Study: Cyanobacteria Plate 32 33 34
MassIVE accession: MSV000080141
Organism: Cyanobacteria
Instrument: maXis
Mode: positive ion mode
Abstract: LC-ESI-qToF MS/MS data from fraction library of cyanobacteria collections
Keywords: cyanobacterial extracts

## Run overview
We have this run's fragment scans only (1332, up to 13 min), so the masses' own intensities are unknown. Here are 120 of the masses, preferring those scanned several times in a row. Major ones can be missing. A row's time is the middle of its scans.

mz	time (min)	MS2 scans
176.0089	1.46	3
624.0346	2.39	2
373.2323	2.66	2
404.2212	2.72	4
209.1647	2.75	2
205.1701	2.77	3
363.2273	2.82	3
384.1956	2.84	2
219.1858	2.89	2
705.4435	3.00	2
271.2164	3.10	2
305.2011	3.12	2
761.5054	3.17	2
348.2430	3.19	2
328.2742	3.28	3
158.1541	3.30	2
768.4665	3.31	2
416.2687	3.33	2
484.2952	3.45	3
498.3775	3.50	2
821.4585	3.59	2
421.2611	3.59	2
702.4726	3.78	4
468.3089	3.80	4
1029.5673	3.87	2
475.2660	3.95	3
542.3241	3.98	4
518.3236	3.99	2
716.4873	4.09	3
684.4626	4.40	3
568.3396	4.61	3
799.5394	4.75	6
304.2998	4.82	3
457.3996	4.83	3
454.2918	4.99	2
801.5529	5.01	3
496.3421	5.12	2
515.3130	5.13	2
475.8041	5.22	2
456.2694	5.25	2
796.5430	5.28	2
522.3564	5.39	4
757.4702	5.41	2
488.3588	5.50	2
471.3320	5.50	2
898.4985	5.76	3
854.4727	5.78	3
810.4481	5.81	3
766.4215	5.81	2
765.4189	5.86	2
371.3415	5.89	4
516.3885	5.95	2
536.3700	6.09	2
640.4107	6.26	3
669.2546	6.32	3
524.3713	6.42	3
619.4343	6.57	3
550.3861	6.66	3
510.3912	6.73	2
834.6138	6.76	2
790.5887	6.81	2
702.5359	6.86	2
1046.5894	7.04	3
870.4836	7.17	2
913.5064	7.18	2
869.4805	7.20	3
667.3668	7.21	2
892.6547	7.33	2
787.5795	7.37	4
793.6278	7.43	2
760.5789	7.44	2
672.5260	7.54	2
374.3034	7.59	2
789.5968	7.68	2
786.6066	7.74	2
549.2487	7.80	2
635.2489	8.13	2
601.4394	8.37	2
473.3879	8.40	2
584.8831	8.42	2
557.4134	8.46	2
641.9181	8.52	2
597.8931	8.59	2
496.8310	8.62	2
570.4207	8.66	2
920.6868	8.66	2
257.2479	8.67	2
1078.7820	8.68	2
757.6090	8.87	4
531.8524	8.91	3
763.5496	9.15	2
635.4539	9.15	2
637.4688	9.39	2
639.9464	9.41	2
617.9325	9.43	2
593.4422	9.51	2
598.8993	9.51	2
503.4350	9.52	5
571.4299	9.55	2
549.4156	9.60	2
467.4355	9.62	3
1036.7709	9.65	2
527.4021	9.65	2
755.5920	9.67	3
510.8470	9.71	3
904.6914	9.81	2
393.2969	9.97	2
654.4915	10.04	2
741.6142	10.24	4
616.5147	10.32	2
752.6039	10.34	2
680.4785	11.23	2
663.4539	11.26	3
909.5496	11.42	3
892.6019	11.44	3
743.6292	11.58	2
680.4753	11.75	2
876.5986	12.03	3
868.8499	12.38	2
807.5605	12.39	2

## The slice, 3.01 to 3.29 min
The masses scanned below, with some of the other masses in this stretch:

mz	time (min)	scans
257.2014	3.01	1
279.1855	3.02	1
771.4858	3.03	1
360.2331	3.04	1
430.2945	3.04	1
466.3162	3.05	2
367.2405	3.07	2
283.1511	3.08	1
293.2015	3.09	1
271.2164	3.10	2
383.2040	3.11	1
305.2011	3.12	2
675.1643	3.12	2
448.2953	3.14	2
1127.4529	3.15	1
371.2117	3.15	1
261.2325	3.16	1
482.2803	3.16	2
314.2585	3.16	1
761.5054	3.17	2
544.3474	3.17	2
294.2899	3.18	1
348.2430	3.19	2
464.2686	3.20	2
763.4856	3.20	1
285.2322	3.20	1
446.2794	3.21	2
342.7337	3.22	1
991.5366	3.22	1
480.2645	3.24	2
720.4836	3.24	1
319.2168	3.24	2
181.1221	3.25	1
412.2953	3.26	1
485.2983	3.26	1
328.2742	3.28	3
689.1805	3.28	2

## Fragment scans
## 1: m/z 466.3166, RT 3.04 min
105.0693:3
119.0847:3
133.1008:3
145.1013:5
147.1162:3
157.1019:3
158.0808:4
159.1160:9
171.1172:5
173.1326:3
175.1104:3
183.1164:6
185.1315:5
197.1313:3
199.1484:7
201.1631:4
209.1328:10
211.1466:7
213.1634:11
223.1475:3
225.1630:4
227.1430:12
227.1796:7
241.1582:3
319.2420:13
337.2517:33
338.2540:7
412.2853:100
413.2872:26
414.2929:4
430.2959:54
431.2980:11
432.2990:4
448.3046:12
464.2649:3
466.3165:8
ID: glycocholic acid, C26H43NO6, [M+H]+, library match (level 2). SMILES C(CC(=O)NCC(=O)O)C(C)C1CCC2C3C(O)CC4CC(O)CCC4(C)C3CC(O)C12C.
Assigned peaks:
157.1019 C12H13+
158.0808 C7H12NO3+
159.1160 C12H15+
171.1172 C13H15+
173.1326 C13H17+
183.1164 C14H15+
199.1484 C15H19+
201.1631 C15H21+
209.1328 C16H17+
213.1634 C16H21+
223.1475 C17H19+
225.1630 C17H21+
227.1430 C16H19O+
227.1796 C17H23+
241.1582 C17H21O+
319.2420 C24H31+
337.2517 C24H33O+
412.2853 C26H38NO3+
430.2959 C26H40NO4+
448.3046 C26H42NO5+
466.3165 C26H44NO6+ precursor

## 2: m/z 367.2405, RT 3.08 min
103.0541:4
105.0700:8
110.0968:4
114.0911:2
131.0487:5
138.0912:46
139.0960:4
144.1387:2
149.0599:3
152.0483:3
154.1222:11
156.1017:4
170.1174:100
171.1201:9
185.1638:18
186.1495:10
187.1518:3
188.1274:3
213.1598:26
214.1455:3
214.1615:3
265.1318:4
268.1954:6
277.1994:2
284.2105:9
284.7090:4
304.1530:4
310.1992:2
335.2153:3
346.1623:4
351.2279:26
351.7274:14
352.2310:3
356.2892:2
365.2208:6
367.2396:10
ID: By mass alone: 170.1174 C9H16NO2+, 138.0912 C8H12NO+, 105.0700 C8H9+.

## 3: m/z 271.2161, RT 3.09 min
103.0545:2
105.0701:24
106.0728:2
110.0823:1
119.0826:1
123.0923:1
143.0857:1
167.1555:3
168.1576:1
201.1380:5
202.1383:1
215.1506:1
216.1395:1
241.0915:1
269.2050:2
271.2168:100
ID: Tentative composition C18H27N2+. This scan alone may not settle the call.
Chance of each structure for C18H27N2 [M]+:
2-ethyl-1-pentyl-3-[(1R)-1-phenylethyl]imidazol-3-ium, CCCCCn1cc[n+](C(C)c2ccccc2)c1CC 22%
none of these 78%
Assigned peaks:
103.0545 C8H7+
105.0701 C8H9+
143.0857 C11H11+
201.1380 C13H17N2+
271.2168 C18H27N2+ precursor

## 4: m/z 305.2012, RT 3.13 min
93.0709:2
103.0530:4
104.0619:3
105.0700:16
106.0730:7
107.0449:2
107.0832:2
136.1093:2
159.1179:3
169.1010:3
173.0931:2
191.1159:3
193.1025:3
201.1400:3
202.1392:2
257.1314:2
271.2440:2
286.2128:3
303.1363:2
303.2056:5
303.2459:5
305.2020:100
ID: C21H25N2+; most likely C21H24N2 as [M+H]+. No structure assigned.

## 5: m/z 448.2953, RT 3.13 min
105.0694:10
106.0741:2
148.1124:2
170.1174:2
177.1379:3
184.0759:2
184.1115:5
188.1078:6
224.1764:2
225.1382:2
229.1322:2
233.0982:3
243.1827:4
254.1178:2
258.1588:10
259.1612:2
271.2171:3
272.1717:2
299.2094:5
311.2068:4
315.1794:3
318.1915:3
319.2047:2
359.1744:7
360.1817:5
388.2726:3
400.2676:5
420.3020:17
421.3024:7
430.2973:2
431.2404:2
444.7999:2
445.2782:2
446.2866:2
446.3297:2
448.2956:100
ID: Neutral losses: C2H4O2 to 388.2726. By mass alone: 170.1174 C9H16NO2+, 148.1124 C10H14N+, 105.0694 C8H9+.

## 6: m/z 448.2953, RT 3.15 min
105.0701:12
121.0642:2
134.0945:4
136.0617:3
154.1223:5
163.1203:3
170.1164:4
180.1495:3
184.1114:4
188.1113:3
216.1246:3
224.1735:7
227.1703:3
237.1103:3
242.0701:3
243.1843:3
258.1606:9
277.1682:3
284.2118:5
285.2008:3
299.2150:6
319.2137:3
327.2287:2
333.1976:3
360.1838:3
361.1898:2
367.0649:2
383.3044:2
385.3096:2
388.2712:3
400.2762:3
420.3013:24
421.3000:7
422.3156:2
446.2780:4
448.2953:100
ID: Neutral losses: CO to 420.3013. By mass alone: 136.0617 C5H6N5+, 105.0701 C8H9+.

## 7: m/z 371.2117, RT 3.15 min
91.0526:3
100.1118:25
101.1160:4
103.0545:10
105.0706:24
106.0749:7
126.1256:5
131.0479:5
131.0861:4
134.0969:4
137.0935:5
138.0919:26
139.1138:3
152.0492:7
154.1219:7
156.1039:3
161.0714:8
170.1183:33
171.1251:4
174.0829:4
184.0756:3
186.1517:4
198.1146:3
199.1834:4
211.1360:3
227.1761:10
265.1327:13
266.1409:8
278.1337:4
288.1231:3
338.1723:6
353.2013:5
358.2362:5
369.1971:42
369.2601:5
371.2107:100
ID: Neutral losses: H2O to 353.2013. By mass alone: 138.0919 C8H12NO+, 134.0969 C9H12N+, 131.0861 C10H11+, 103.0545 C8H7+, 100.1118 C6H14N+.

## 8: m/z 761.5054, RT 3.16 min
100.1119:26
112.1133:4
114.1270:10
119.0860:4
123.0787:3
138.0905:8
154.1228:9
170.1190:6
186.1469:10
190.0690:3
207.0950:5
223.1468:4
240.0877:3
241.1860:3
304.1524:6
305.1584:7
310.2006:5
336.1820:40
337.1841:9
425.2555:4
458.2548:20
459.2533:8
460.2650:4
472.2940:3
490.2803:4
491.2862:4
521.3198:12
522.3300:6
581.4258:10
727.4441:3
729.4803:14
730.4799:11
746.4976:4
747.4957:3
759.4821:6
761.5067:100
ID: Neutral losses: CH4O to 729.4803. By mass alone: 154.1228 C9H16NO+, 119.0860 C9H11+, 100.1119 C6H14N+.

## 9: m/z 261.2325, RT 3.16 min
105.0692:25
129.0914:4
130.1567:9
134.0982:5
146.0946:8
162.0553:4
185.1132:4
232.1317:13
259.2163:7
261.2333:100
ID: Tentative composition C17H29N2+.

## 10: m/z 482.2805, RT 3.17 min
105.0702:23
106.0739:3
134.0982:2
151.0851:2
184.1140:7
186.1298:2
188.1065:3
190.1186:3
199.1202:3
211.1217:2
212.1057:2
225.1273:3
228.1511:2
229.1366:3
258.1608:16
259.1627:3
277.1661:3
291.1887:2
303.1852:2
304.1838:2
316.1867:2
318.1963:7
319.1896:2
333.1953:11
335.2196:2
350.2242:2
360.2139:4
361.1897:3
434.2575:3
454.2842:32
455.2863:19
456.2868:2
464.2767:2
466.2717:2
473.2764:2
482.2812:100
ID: Tentative composition C31H36N3O2+.
Chance of each structure for C31H35N3O2 [M+H]+:
O=C1C(Cc2ccccc2)NC(=O)C2(CCN(CCc3ccccc3)CC2)N1CCc1ccccc1 18%
none of these 82%
Assigned peaks:
105.0702 C8H9+
188.1065 C12H14NO+
225.1273 C16H17O+
258.1608 C15H20N3O+
303.1852 C21H23N2+
318.1963 C21H24N3+
333.1953 C22H25N2O+
361.1897 C23H25N2O2+
434.2575 C30H32N3+
454.2842 C30H36N3O+
482.2812 C31H36N3O2+ precursor

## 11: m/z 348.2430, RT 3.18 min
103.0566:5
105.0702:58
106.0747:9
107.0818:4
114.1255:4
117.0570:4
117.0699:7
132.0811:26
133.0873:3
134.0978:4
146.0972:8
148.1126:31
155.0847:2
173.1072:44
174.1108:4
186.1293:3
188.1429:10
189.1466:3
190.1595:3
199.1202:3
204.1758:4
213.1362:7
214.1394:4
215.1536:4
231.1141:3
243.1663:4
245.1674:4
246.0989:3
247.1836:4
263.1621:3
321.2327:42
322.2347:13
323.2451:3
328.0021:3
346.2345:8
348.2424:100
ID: C23H30N3+; most likely C23H29N3 as [M+H]+. No structure assigned.
Assigned peaks:
105.0702 C8H9+
117.0699 C9H9+
132.0811 C9H10N+
146.0972 C10H12N+
148.1126 C10H14N+
155.0847 C12H11+
173.1072 C11H13N2+
188.1429 C13H18N+
190.1595 C13H20N+
215.1536 C14H19N2+
321.2327 C22H29N2+
348.2424 C23H30N3+ precursor

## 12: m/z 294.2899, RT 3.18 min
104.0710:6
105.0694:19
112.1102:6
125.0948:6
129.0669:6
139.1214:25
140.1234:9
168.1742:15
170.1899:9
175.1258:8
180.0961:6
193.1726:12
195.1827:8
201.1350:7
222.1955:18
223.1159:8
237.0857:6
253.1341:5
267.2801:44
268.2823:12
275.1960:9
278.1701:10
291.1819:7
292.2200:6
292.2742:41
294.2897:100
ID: Neutral losses: HCN to 267.2801. By mass alone: 170.1899 C11H24N+, 168.1742 C11H22N+.

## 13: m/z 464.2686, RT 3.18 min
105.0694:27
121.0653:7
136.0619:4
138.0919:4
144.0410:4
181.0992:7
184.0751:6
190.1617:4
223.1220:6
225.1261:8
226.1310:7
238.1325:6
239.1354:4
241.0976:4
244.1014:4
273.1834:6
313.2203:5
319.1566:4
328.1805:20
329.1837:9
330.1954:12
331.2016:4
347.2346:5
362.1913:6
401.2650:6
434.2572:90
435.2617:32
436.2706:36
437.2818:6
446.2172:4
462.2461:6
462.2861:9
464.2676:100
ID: Neutral losses: CH2O to 434.2572. By mass alone: 121.0653 C8H9O+, 105.0694 C8H9+.

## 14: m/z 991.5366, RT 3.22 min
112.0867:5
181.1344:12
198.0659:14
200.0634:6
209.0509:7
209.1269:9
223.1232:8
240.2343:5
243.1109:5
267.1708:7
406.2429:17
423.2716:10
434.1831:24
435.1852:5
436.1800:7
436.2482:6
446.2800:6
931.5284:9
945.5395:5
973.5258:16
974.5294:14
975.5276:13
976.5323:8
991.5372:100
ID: Neutral losses: H2O to 973.5258. By mass alone: 112.0867 C5H10N3+.

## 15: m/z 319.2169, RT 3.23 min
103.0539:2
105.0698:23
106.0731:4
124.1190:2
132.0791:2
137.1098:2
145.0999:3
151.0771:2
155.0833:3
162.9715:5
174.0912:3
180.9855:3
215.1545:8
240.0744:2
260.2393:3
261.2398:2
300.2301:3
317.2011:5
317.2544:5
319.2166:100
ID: C22H27N2+; most likely C22H26N2 as [M+H]+. No structure assigned.

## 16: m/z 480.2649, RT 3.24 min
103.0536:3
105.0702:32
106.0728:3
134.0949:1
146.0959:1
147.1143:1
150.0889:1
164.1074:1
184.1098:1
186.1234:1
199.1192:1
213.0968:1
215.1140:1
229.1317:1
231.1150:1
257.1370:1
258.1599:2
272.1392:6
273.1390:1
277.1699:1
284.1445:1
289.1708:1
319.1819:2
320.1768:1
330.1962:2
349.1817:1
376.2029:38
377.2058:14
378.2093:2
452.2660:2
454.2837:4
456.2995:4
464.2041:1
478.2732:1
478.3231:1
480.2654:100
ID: Tentative composition C31H34N3O2+.
Assigned peaks:
103.0536 C8H7+
105.0702 C8H9+
258.1599 C15H20N3O+
272.1392 C15H18N3O2+
319.1819 C21H23N2O+
330.1962 C22H24N3+
376.2029 C23H26N3O2+
480.2654 C31H34N3O2+ precursor

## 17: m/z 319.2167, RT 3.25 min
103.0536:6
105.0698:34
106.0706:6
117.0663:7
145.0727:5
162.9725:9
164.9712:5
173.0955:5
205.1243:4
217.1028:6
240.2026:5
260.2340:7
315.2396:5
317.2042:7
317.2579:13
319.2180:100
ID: Ion formula C22H27N2+; adduct and structure open. This scan alone may not settle the call.

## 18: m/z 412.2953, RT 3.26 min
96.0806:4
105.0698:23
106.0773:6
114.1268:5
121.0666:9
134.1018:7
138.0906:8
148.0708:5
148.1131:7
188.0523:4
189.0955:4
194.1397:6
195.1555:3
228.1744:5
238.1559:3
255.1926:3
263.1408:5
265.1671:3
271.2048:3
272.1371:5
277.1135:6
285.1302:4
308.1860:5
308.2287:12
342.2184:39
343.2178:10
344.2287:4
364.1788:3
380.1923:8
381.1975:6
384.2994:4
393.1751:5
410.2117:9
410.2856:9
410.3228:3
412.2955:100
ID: Neutral losses: CO to 384.2994. By mass alone: 105.0698 C8H9+, 96.0806 C6H10N+.

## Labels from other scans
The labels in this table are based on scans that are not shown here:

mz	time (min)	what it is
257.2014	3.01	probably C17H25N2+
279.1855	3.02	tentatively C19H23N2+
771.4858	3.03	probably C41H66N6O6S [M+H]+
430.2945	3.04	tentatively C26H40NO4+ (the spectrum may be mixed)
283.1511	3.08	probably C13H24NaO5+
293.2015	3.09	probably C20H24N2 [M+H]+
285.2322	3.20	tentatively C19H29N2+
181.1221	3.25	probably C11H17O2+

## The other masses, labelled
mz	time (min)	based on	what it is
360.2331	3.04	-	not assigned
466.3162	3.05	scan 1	putatively glycocholic acid, C26H43NO6 [M+H]+
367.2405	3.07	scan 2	not assigned
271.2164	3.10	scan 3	tentatively C18H27N2+
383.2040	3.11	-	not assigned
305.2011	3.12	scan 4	probably C21H24N2 [M+H]+
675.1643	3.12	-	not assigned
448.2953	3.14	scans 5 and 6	not assigned
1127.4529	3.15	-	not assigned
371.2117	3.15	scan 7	not assigned
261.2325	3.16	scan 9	tentatively C17H29N2+
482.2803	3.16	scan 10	tentatively C31H36N3O2+
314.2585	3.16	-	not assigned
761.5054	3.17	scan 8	not assigned
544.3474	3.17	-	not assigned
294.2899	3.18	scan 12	not assigned
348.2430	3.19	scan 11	probably C23H29N3 [M+H]+
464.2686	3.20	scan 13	not assigned
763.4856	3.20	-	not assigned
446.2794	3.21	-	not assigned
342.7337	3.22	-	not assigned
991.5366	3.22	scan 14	not assigned
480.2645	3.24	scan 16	tentatively C31H34N3O2+
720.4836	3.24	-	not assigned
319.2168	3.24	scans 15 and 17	probably C22H26N2 [M+H]+
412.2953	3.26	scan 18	not assigned
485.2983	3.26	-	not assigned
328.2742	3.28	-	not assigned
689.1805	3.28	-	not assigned